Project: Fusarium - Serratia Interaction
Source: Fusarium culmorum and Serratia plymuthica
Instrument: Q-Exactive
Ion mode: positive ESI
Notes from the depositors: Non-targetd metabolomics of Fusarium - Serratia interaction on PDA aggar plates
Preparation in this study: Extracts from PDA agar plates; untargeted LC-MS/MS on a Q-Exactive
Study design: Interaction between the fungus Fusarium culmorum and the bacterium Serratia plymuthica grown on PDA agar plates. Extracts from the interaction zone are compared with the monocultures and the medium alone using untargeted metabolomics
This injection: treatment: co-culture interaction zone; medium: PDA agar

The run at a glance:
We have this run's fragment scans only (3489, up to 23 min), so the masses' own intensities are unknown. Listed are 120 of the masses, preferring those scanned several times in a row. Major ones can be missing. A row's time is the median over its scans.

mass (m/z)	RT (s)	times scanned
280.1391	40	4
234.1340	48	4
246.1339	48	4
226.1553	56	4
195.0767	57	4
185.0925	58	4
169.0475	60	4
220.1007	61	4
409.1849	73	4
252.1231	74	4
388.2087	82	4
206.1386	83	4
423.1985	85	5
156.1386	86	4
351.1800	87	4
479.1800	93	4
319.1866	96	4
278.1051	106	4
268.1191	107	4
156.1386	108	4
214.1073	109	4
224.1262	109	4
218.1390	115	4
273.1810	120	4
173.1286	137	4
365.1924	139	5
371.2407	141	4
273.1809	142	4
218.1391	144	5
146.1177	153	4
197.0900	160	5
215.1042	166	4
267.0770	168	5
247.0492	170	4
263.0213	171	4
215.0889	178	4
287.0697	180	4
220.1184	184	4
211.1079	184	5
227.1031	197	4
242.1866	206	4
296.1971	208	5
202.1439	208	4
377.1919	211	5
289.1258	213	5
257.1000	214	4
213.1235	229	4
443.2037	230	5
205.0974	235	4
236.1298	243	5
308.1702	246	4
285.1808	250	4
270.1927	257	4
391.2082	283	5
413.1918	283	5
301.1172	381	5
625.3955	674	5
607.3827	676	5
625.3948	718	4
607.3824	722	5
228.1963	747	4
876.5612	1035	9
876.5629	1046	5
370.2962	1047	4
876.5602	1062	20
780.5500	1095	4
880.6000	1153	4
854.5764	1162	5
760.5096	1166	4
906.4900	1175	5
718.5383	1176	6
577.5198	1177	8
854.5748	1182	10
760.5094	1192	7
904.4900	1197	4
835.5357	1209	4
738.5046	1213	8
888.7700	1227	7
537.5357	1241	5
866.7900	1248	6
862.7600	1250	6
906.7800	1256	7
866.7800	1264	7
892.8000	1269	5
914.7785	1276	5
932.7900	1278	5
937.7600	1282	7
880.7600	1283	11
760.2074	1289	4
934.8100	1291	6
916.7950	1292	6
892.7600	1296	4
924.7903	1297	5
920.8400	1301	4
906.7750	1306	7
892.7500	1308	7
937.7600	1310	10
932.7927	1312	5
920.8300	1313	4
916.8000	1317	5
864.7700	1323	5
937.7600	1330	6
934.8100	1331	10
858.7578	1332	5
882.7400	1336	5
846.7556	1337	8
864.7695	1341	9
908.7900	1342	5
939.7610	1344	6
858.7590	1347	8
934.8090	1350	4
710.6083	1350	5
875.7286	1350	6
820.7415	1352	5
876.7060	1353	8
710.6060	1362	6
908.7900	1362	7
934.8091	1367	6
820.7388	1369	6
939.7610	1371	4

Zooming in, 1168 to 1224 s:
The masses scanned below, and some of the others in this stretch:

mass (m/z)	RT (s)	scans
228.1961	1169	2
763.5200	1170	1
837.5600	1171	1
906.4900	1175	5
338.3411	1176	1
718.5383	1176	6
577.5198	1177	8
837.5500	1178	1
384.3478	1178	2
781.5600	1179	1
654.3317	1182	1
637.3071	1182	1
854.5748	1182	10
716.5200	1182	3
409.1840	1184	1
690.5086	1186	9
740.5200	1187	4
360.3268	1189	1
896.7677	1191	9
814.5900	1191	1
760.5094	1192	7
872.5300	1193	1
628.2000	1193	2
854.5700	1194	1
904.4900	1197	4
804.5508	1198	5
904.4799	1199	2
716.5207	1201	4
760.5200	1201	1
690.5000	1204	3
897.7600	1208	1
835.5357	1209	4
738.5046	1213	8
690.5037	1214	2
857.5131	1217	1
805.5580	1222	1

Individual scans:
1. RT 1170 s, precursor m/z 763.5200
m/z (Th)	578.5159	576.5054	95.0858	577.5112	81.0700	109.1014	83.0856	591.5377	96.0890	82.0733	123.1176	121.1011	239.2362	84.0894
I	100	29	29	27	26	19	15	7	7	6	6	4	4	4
Low-mass fragments fit 123.1176 C9H15+, 109.1014 C8H13+, 95.0858 C7H11+, 83.0856 C6H11+, 81.0700 C6H9+. No formula scored well. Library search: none.

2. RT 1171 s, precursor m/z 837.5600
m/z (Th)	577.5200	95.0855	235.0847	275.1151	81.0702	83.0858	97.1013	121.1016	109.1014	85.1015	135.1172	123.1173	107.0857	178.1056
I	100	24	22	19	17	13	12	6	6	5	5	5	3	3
Low-mass fragments fit 121.1016 C9H13+, 97.1013 C7H13+, 95.0855 C7H11+, 83.0858 C6H11+, 81.0702 C6H9+. No formula scored well. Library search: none.

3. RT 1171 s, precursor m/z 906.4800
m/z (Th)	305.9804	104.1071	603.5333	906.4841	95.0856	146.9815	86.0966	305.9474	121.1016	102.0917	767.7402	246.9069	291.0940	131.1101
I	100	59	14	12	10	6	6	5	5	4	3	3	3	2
Low-mass fragments fit 121.1016 C9H13+, 104.1071 C5H14NO+, 95.0856 C7H11+, 86.0966 C5H12N+. Possible markers: 104.1071 (choline). No formula scored well. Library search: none.

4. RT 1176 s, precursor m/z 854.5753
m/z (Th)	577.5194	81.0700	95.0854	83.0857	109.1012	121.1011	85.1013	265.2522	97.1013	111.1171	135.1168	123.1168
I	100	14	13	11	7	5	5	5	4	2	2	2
Assigned product ions: 577.5194 C37H69O4+, 81.0700 C6H9+. Fragments are those of a phosphatidylinositol. Mass fits PI 34:1, C43H81O13P, as [M+NH4]+. Only the total of carbons and double bonds is known.

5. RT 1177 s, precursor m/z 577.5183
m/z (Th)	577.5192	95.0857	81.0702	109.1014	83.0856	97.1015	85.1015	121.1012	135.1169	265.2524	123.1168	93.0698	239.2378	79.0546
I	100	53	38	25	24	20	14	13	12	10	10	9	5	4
Fragments: 109.1014 C8H13+, 95.0857 C7H11+, 81.0702 C6H9+. Ion formula C37H69O4+; adduct and structure open. Class: Glycerolipids.

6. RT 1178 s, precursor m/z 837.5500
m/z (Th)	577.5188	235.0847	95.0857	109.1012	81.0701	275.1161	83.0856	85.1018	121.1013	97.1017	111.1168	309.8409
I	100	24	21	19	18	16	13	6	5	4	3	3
Comes out with scan 4, and together they fit one molecule, C43H81O13P, as [M+NH4]+ there and [M+H]+ here. That would make the ion C43H82O13P+.

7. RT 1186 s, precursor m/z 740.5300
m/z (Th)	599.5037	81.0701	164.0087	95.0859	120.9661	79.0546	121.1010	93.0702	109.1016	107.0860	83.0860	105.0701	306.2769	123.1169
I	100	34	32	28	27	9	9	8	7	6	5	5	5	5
Fragment formulas: 599.5037 C39H67O4+, 121.1010 C9H13+, 95.0859 C7H11+, 93.0702 C7H9+, 81.0701 C6H9+, 79.0546 C6H7+. Ion formula C41H75NO8P+; adduct and structure open. Class: Glycerophospholipids.

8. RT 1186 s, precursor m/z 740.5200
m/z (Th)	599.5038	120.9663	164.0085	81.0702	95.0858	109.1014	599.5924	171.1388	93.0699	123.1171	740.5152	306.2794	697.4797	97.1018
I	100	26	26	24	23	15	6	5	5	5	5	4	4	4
Lipid: PE 36:4 (C41H74NO8P, [M+H]+). Only the total of carbons and double bonds is known.

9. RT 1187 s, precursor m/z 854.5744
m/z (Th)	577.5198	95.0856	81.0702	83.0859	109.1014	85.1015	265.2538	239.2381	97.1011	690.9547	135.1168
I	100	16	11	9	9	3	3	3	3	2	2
Fragments are those of a phosphatidylinositol. Mass fits PI 34:1, C43H81O13P, as [M+NH4]+. Sum composition; the individual chains are not resolved.

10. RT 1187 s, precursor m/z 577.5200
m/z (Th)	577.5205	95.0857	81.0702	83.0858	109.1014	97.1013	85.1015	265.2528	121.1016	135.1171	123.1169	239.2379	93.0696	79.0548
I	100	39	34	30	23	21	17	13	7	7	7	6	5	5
Assigned product ions: 95.0857 C7H11+, 83.0858 C6H11+, 81.0702 C6H9+. Ion formula C37H69O4+; adduct and structure open. Class: Glycerolipids.

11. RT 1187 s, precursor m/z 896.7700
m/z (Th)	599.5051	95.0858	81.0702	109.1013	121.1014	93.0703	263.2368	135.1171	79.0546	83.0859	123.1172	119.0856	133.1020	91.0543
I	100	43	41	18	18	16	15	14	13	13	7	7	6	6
Lipid: TG 54:6 (C57H98O6, [M+NH4]+). Sum composition; the individual chains are not resolved.

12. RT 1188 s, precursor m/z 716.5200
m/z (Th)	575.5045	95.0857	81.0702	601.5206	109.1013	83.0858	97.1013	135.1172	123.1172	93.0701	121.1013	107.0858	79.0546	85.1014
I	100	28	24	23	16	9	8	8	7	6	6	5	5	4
Fragment formulas: 575.5045 C37H67O4+, 95.0857 C7H11+, 81.0702 C6H9+. PE 34:2, C39H74NO8P, [M+H]+; phosphatidylethanolamine by its class-specific fragments.

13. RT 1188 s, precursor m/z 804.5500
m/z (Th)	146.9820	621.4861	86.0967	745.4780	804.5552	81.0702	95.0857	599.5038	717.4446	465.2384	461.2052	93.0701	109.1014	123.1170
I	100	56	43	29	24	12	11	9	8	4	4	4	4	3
Assigned ions: 745.4780 C41H71NaO8P+, 146.9820 C2H5NaO4P+, 86.0967 C5H12N+. Ion formula C44H80NNaO8P+; adduct and structure open. Class: Glycerophospholipids.

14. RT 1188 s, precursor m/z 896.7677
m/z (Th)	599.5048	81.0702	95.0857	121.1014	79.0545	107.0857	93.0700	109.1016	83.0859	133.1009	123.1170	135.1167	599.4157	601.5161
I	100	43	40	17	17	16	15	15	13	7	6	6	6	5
Fragment formulas: 599.5048 C39H67O4+, 121.1014 C9H13+, 107.0857 C8H11+, 95.0857 C7H11+, 81.0702 C6H9+, 79.0545 C6H7+. [M+NH4]+ of TG 54:6, C57H98O6 (rule-based lipid annotation). Only the total of carbons and double bonds is known.

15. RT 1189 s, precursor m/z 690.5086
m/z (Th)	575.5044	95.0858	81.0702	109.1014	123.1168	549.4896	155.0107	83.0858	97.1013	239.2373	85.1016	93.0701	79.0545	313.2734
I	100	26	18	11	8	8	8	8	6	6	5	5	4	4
Ion formula C37H73NO8P+; adduct and structure open. Class: Glycerophospholipids.

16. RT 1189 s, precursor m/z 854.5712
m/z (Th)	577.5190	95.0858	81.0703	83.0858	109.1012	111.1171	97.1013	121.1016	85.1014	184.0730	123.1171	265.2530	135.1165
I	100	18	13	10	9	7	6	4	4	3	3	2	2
[M+NH4]+ of PI 34:1, C43H81O13P (rule-based lipid annotation).

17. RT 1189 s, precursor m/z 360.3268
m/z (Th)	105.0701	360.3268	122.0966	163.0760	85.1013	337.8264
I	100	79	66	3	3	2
Ion C24H42NO+, likely [M+H]+ of C24H41NO; structure open.

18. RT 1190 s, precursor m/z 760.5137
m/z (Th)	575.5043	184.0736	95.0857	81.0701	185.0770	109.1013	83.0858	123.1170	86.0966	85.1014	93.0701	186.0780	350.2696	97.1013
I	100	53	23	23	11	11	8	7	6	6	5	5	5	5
Fragment formulas: 575.5043 C37H67O4+, 95.0857 C7H11+. Fragments are those of a phosphatidylserine. Mass fits PS 34:2, C40H74NO10P, as [M+H]+. Only the total of carbons and double bonds is known.

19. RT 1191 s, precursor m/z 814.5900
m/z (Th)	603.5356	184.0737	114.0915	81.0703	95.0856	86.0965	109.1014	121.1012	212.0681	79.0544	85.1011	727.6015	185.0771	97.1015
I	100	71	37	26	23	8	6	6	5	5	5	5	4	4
Low-mass fragments fit 121.1012 C9H13+, 109.1014 C8H13+, 95.0856 C7H11+, 86.0965 C5H12N+, 81.0703 C6H9+. No formula scored well. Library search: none.

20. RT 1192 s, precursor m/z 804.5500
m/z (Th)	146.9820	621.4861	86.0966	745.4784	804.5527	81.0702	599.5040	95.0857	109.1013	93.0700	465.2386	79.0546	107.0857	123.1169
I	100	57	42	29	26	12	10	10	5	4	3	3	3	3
Ion formula C44H80NNaO8P+; adduct and structure open. Class: Glycerophospholipids.

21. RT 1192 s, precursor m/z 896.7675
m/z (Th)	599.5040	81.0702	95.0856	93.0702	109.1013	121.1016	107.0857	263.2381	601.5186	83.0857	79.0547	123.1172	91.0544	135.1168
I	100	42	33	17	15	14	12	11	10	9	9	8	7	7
triacylglycerol; TG 54:6; C57H98O6; [M+NH4]+. Only the total of carbons and double bonds is known.

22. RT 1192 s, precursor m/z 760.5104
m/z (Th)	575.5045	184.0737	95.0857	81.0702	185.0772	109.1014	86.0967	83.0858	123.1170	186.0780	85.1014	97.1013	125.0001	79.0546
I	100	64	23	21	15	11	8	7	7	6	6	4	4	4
Peaks explained: 575.5045 C37H67O4+, 95.0857 C7H11+, 81.0702 C6H9+. PS 34:2, C40H74NO10P, [M+H]+; phosphatidylserine by its class-specific fragments.

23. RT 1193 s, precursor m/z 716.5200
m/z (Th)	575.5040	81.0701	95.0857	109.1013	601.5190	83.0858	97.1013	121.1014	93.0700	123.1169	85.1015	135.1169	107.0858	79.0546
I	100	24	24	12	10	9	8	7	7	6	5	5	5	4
Assigned product ions: 575.5040 C37H67O4+, 109.1013 C8H13+, 95.0857 C7H11+, 81.0701 C6H9+. Lipid: PE 34:2 (C39H74NO8P, [M+H]+).

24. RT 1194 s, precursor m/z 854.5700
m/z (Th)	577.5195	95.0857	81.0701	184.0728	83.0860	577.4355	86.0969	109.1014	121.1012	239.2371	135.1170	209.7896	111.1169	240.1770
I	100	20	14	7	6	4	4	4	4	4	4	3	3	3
Ion C43H85NO13P+, likely [M+NH4]+ of C43H81O13P; structure open. Class: Glycerophospholipids.

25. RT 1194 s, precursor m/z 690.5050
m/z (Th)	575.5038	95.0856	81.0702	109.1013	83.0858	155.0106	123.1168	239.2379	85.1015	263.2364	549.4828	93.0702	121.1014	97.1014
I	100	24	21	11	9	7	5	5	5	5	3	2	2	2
Ion formula C37H73NO8P+; adduct and structure open. Class: Glycerophospholipids.

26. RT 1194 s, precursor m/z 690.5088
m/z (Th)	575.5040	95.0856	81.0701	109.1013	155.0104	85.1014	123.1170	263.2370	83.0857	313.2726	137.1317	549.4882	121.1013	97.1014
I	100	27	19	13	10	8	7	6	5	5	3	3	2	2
Fragments: 95.0856 C7H11+, 81.0701 C6H9+. Ion formula C37H73NO8P+; adduct and structure open. Class: Glycerophospholipids.

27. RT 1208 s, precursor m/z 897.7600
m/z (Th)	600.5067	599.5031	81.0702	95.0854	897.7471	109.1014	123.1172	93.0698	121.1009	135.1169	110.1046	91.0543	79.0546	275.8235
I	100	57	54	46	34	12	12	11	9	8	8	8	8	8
Low-mass fragments fit 123.1172 C9H15+, 109.1014 C8H13+, 95.0854 C7H11+, 93.0698 C7H9+, 81.0702 C6H9+. No formula scored well. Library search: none.

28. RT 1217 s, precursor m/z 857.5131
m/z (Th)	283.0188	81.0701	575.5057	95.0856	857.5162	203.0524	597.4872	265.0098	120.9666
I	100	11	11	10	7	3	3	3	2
Fragment formulas: 283.0188 C6H13NaO9P+, 81.0701 C6H9+. Ion C43H79NaO13P+, likely [M+Na]+ of C43H79O13P; structure open. Class: Glycerophospholipids.

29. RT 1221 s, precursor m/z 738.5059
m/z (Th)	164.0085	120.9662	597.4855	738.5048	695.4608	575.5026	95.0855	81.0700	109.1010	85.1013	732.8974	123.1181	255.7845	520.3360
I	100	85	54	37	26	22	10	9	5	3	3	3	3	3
Ion C39H74NNaO8P+, likely [M+Na]+ of C39H74NO8P; structure open. Class: Glycerophospholipids.

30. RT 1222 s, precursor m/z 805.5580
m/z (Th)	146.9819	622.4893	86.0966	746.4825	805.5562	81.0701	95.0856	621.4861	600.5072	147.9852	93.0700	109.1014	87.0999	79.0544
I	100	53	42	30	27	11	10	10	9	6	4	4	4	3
Neutral losses: C3H9N to 746.4825. Tentatively the lipid PC 36:4 (C44H80NO8P, [M+Na]+). What was isolated is the M+1 isotope of that ion.

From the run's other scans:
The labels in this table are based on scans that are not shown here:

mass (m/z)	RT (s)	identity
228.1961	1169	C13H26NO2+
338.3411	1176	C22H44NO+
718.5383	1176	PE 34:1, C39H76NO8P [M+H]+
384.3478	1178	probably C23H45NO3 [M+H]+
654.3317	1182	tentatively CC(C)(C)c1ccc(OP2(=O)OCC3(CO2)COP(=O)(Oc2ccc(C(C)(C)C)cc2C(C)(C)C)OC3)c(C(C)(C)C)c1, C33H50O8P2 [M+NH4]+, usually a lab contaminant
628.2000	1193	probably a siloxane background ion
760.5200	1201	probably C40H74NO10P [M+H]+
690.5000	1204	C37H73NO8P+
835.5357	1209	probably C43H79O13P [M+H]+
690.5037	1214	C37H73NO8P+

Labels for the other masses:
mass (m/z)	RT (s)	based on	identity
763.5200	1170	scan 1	unknown
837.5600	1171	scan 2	unknown
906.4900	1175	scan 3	unknown
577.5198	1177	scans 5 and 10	C37H69O4+
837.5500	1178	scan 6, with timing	probably [M+H]+ of the molecule that gives 854.5748 (PI 34:1)
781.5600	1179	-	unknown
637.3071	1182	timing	probably [M+H]+ of the molecule that gives 654.3317 (C33H50O8P2), usually a lab contaminant
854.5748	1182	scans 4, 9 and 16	PI 34:1, C43H81O13P [M+NH4]+
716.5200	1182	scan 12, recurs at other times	PE 34:2, C39H74NO8P [M+H]+ (perhaps background, or a peak's tail)
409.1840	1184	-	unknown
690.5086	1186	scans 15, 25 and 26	C37H73NO8P+
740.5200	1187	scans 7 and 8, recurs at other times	PE 36:4, C41H74NO8P [M+H]+ (perhaps background, or a peak's tail)
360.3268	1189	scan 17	probably C24H41NO [M+H]+
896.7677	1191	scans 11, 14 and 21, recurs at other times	TG 54:6, C57H98O6 [M+NH4]+ (perhaps background, or a peak's tail)
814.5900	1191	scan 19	unknown
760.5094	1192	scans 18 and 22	PS 34:2, C40H74NO10P [M+H]+
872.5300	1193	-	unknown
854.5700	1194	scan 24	probably C43H81O13P [M+NH4]+
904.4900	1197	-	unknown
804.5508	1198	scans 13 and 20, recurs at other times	C44H80NNaO8P+ (perhaps background, or a peak's tail)
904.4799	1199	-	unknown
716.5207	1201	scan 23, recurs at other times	PE 34:2, C39H74NO8P [M+H]+ (perhaps background, or a peak's tail)
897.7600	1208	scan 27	unknown
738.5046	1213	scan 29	probably C39H74NO8P [M+Na]+
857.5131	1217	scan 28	probably C43H79O13P [M+Na]+
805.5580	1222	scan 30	perhaps an isotope peak of C44H80NNaO8P+

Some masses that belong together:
- At 1182 s, 2 masses probably come from one molecule, tentatively CC(C)(C)c1ccc(OP2(=O)OCC3(CO2)COP(=O)(Oc2ccc(C(C)(C)C)cc2C(C)(C)C)OC3)c(C(C)(C)C)c1 (C33H50O8P2), usually a lab contaminant: 654.3317 [M+NH4]+ and 637.3071 [M+H]+.
- At 1182 s, 2 masses probably come from one molecule, PI 34:1 (C43H81O13P): 854.5748 [M+NH4]+ and 837.5500 [M+H]+.